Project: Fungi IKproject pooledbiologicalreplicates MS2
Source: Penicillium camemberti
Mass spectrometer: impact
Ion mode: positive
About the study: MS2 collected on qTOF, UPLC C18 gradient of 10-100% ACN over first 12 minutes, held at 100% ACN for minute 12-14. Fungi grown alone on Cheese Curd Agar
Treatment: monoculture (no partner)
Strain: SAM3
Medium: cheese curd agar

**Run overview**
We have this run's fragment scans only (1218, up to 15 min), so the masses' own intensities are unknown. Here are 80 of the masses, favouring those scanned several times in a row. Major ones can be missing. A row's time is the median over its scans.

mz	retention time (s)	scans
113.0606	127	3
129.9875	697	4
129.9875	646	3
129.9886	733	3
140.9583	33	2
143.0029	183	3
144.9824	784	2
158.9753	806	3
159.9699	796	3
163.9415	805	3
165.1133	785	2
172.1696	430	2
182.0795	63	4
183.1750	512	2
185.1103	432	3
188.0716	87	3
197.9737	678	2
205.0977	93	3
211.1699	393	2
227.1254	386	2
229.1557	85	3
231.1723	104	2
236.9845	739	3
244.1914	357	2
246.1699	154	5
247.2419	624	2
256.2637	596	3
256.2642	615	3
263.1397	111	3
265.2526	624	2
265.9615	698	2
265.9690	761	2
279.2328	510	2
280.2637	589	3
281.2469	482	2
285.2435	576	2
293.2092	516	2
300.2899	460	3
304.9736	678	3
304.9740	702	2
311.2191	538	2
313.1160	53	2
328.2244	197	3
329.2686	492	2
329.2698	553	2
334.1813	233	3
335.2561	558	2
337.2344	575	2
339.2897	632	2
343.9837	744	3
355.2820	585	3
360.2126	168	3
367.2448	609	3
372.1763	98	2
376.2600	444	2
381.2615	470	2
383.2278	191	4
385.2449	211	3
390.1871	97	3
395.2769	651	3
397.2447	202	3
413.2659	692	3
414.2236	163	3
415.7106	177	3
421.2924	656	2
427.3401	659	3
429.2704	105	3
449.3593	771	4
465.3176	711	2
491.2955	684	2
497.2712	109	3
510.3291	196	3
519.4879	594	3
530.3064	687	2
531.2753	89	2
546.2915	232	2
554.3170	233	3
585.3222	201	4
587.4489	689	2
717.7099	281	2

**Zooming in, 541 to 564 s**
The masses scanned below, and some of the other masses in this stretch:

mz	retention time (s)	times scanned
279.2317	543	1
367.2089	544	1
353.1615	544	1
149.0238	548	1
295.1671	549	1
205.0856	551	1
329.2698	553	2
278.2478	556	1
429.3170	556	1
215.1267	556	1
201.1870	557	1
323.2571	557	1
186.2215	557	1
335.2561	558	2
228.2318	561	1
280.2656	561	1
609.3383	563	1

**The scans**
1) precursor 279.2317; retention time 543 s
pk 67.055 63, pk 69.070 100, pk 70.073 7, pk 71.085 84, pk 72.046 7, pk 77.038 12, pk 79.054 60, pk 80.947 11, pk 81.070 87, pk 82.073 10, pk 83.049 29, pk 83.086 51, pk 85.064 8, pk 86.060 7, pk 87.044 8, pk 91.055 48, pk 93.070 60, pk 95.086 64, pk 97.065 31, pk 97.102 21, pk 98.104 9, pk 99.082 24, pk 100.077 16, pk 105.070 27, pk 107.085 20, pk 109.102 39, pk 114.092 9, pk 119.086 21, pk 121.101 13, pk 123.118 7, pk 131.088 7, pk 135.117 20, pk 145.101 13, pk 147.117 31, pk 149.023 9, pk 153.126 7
Composition C18H31O2+; not identified further. Likely class: Fatty Acyls.
Fragment ions:
  67.055 C5H7+
  69.070 C5H9+
  71.085 C5H11+
  77.038 C6H5+
  79.054 C6H7+
  81.070 C6H9+
  83.049 C5H7O+
  83.086 C6H11+
  85.064 C5H9O+
  87.044 C4H7O2+
  91.055 C7H7+
  93.070 C7H9+
  95.086 C7H11+
  97.065 C6H9O+
  97.102 C7H13+
  99.082 C6H11O+
  105.070 C8H9+
  107.085 C8H11+
  109.102 C8H13+
  119.086 C9H11+
  121.101 C9H13+
  123.118 C9H15+
  135.117 C10H15+
  145.101 C11H13+
  147.117 C11H15+

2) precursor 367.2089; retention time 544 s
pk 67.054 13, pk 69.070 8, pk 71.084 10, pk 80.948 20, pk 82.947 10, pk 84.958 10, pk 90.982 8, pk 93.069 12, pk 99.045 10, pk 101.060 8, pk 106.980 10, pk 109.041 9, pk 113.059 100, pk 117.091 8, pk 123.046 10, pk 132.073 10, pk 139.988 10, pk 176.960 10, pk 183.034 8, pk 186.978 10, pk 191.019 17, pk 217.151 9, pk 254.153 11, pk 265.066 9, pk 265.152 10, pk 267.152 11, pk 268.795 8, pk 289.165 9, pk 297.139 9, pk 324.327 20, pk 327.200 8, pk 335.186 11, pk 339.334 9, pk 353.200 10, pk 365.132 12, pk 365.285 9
Tentative composition C18H32NaO6+.

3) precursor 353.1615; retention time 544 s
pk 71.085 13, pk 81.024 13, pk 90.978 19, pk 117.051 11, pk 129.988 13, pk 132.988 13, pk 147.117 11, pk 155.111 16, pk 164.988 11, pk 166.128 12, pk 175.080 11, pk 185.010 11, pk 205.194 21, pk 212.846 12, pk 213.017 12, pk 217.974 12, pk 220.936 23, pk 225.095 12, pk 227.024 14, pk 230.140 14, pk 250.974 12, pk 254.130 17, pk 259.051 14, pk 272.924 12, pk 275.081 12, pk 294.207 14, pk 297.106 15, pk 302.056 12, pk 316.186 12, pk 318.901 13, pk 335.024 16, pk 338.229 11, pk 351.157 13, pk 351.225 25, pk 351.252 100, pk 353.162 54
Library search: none. No formula scored well. By mass alone: 147.117 C11H15+, 71.085 C5H11+.

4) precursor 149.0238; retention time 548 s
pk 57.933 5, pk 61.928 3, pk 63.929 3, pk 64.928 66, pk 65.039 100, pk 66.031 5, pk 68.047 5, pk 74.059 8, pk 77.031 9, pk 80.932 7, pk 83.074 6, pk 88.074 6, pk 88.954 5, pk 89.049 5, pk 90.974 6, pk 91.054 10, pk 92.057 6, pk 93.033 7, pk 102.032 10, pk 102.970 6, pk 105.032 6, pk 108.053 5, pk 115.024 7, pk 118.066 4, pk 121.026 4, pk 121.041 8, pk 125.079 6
Composition C8H5O3+; not identified further.
Fragment ions:
  65.039 C5H5+
  93.033 C6H5O+

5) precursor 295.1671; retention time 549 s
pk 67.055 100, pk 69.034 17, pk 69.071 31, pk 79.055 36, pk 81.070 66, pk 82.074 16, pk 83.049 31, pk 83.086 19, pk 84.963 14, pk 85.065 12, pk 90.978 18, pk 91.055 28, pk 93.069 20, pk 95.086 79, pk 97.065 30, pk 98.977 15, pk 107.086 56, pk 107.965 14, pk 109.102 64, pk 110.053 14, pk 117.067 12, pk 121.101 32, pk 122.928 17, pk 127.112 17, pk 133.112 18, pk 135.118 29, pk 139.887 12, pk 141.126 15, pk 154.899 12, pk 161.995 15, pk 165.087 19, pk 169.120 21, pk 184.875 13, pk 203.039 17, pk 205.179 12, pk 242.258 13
Tentative composition C15H23N2O4+. This spectrum alone may not be enough to confirm it.
Fragment ions:
  67.055 C5H7+
  69.034 C4H5O+
  69.071 C5H9+
  79.055 C6H7+
  81.070 C6H9+
  83.049 C5H7O+
  83.086 C6H11+
  85.065 C5H9O+
  91.055 C7H7+
  93.069 C7H9+
  95.086 C7H11+
  97.065 C6H9O+
  107.086 C8H11+
  109.102 C8H13+
  117.067 C4H9N2O2+
  121.101 C9H13+
  127.112 C8H15O+
  135.118 C10H15+
  165.087 C5H13N2O4+
Possible structures for C15H22N2O4 [M+H]+ (probability):
  H-Tyr-Ile-OH, CCC(C)C(NC(=O)C(N)Cc1ccc(O)cc1)C(=O)O, p=0.26
  H-Tyr-Leu-OH, CC(C)CC(NC(=O)C(N)Cc1ccc(O)cc1)C(=O)O, p=0.10
  none of these, p=0.64

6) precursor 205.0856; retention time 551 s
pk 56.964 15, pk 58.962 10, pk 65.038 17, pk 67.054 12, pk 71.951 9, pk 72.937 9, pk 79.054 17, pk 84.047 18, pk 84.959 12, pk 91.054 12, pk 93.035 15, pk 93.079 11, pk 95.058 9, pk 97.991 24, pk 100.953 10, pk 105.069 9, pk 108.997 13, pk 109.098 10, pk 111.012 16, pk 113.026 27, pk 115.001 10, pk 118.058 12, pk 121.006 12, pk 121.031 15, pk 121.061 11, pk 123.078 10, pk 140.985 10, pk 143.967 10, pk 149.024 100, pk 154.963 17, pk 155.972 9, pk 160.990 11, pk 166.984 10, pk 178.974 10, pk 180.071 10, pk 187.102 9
Likely formula C12H12O3 ([M+H]+, ion C12H13O3+). Much of the strong signal is not assigned to this ion.

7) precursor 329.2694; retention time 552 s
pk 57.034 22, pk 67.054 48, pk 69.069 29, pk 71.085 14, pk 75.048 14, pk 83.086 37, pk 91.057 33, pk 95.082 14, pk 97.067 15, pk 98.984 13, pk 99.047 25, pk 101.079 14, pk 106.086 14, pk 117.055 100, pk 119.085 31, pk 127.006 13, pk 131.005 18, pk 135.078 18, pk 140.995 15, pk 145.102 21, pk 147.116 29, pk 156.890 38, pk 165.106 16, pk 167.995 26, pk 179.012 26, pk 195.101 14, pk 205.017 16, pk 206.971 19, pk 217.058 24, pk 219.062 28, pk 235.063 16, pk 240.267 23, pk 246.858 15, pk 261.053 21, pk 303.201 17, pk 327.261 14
Tentative composition C19H37O4+. Much of the strong signal is not assigned to this ion.

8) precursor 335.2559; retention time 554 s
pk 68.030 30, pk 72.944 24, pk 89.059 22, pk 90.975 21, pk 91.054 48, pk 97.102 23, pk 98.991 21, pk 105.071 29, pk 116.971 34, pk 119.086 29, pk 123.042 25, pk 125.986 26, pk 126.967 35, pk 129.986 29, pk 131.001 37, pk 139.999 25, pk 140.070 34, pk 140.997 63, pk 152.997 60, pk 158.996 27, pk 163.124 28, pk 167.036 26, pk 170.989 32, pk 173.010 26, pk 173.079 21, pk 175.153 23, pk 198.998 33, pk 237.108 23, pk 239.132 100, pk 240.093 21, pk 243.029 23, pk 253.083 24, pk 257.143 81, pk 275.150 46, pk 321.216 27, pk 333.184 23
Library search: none. No formula scored well. By mass alone: 119.086 C9H11+, 105.071 C8H9+, 97.102 C7H13+, 91.054 C7H7+, 89.059 C4H9O2+. Commonly read as 91.054 (benzyl or tropylium), 89.059 (polyethylene glycol unit), though other structures fit.

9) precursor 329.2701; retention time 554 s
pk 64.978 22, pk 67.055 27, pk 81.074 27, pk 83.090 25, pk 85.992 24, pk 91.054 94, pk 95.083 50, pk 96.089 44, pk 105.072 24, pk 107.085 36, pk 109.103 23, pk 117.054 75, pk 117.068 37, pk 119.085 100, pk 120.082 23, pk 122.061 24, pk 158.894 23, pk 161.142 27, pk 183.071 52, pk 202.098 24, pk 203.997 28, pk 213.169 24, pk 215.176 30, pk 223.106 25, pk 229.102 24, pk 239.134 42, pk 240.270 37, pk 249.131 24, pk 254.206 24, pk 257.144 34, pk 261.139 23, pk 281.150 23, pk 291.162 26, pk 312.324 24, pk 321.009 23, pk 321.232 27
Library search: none. No formula scored well. By mass alone: 122.061 C7H8NO+, 120.082 C8H10N+, 91.054 C7H7+, 67.055 C5H7+. Commonly read as 120.082 (phenylalanine immonium), 91.054 (benzyl or tropylium), though other structures fit.

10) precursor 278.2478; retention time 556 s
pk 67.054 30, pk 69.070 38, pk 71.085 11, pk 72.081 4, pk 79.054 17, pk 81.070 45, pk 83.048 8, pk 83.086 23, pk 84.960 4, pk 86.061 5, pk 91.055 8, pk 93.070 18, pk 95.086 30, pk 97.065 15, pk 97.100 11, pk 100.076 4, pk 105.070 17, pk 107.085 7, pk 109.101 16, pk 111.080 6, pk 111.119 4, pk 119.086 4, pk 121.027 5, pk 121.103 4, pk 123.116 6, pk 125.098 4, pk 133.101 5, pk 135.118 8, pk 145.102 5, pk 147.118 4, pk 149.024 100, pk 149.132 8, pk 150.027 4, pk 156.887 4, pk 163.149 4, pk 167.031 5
Tentative composition C18H32NO+.
Fragment ions:
  67.054 C5H7+
  69.070 C5H9+
  71.085 C5H11+
  79.054 C6H7+
  81.070 C6H9+
  83.086 C6H11+
  86.061 C4H8NO+
  91.055 C7H7+
  93.070 C7H9+
  95.086 C7H11+
  97.065 C6H9O+
  100.076 C5H10NO+
  105.070 C8H9+
  107.085 C8H11+
  109.101 C8H13+
  111.080 C7H11O+
  121.103 C9H13+
  133.101 C10H13+
  135.118 C10H15+
  145.102 C11H13+
  149.132 C11H17+
  163.149 C12H19+

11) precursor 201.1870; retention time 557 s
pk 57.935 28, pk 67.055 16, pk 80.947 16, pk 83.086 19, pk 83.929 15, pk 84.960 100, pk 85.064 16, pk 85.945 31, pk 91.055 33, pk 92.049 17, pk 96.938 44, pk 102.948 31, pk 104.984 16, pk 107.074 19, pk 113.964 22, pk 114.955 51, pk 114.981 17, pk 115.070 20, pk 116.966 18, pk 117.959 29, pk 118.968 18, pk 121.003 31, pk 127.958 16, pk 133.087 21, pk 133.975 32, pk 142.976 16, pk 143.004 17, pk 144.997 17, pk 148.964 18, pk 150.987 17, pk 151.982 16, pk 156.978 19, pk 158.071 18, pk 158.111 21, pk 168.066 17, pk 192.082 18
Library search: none. No formula scored well. By mass alone: 83.086 C6H11+.

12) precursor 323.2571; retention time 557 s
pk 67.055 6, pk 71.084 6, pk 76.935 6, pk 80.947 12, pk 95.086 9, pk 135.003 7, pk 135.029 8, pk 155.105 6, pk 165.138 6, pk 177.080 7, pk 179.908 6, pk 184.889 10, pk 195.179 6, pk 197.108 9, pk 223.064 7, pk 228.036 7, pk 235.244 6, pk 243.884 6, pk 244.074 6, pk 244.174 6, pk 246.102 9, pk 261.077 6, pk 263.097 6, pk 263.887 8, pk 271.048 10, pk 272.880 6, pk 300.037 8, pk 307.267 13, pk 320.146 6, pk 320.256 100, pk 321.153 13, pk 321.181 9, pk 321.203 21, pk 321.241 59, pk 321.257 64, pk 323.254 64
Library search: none. No formula scored well. By mass alone: 95.086 C7H11+, 67.055 C5H7+.

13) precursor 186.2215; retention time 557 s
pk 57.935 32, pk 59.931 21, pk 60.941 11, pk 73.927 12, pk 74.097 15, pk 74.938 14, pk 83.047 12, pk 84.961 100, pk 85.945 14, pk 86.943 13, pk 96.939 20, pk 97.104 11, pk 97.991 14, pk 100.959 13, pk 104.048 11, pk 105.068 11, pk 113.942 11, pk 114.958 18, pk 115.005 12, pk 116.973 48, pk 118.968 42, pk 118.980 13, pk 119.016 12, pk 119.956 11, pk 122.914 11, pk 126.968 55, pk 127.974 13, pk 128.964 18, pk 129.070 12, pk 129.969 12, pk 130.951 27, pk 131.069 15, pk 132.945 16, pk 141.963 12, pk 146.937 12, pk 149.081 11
Tentative composition C12H28N+. Much of the strong signal is not assigned to this ion.

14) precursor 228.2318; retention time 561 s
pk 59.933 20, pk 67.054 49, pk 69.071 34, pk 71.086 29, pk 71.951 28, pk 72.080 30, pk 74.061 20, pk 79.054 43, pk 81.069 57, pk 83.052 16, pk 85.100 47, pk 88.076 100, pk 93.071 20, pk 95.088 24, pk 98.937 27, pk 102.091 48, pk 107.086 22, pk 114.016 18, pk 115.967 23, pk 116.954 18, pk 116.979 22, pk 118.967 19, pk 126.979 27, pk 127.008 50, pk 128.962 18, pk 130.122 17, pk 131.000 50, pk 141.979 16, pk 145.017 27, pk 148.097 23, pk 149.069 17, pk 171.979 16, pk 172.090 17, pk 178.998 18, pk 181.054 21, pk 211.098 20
[M+H]+ of C14H29NO; a weak lead is Tetradecanamide, CCCCCCCCCCCCCC(N)=O or something close to it. Much of the strong signal is not assigned to this ion.

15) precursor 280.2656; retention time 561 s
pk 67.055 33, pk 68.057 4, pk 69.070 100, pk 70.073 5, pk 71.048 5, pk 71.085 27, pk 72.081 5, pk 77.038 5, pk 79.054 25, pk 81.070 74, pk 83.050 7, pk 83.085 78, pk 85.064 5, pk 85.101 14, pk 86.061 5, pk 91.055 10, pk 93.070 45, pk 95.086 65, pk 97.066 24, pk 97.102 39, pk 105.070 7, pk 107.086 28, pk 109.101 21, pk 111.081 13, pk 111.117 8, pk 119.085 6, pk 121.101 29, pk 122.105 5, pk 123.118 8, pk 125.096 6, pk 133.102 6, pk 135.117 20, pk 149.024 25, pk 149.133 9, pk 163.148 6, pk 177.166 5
Composition C18H34NO+; not identified further.
Fragment ions:
  67.055 C5H7+
  69.070 C5H9+
  71.048 C4H7O+
  71.085 C5H11+
  72.081 C4H10N+
  77.038 C6H5+
  79.054 C6H7+
  81.070 C6H9+
  83.050 C5H7O+
  83.085 C6H11+
  85.064 C5H9O+
  85.101 C6H13+
  86.061 C4H8NO+
  91.055 C7H7+
  93.070 C7H9+
  95.086 C7H11+
  97.066 C6H9O+
  97.102 C7H13+
  105.070 C8H9+
  107.086 C8H11+
  109.101 C8H13+
  111.081 C7H11O+
  111.117 C8H15+
  121.101 C9H13+
  123.118 C9H15+
  125.096 C8H13O+
  133.102 C10H13+
  135.117 C10H15+
  149.133 C11H17+
  163.148 C12H19+

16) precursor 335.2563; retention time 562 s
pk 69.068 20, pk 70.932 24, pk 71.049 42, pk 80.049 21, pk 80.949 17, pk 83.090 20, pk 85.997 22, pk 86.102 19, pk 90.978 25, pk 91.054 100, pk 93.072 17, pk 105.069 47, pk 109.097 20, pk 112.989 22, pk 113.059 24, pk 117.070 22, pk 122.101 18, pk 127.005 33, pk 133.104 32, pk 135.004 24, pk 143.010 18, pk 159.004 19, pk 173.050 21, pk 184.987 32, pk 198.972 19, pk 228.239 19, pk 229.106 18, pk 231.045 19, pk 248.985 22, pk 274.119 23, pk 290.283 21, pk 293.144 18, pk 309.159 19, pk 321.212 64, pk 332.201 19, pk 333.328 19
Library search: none. No formula scored well. By mass alone: 117.070 C9H9+, 91.054 C7H7+. Commonly read as 91.054 (benzyl or tropylium), though other structures fit.

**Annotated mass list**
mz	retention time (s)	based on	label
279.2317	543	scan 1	C18H31O2+
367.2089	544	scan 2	tentatively C18H32NaO6+
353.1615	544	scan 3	not assigned
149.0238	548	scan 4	C8H5O3+
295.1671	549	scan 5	tentatively C15H23N2O4+
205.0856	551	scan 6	probably C12H12O3 [M+H]+ (the spectrum may be mixed)
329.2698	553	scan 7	tentatively C19H37O4+ (the spectrum may be mixed)
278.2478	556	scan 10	tentatively C18H32NO+
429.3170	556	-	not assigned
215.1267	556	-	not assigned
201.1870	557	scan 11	not assigned
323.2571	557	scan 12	not assigned
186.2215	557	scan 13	tentatively C12H28N+ (the spectrum may be mixed)
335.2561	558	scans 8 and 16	not assigned
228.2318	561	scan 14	tentatively Tetradecanamide or an isomer, C14H29NO [M+H]+ (the spectrum may be mixed), usually a lab contaminant
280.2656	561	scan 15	C18H34NO+
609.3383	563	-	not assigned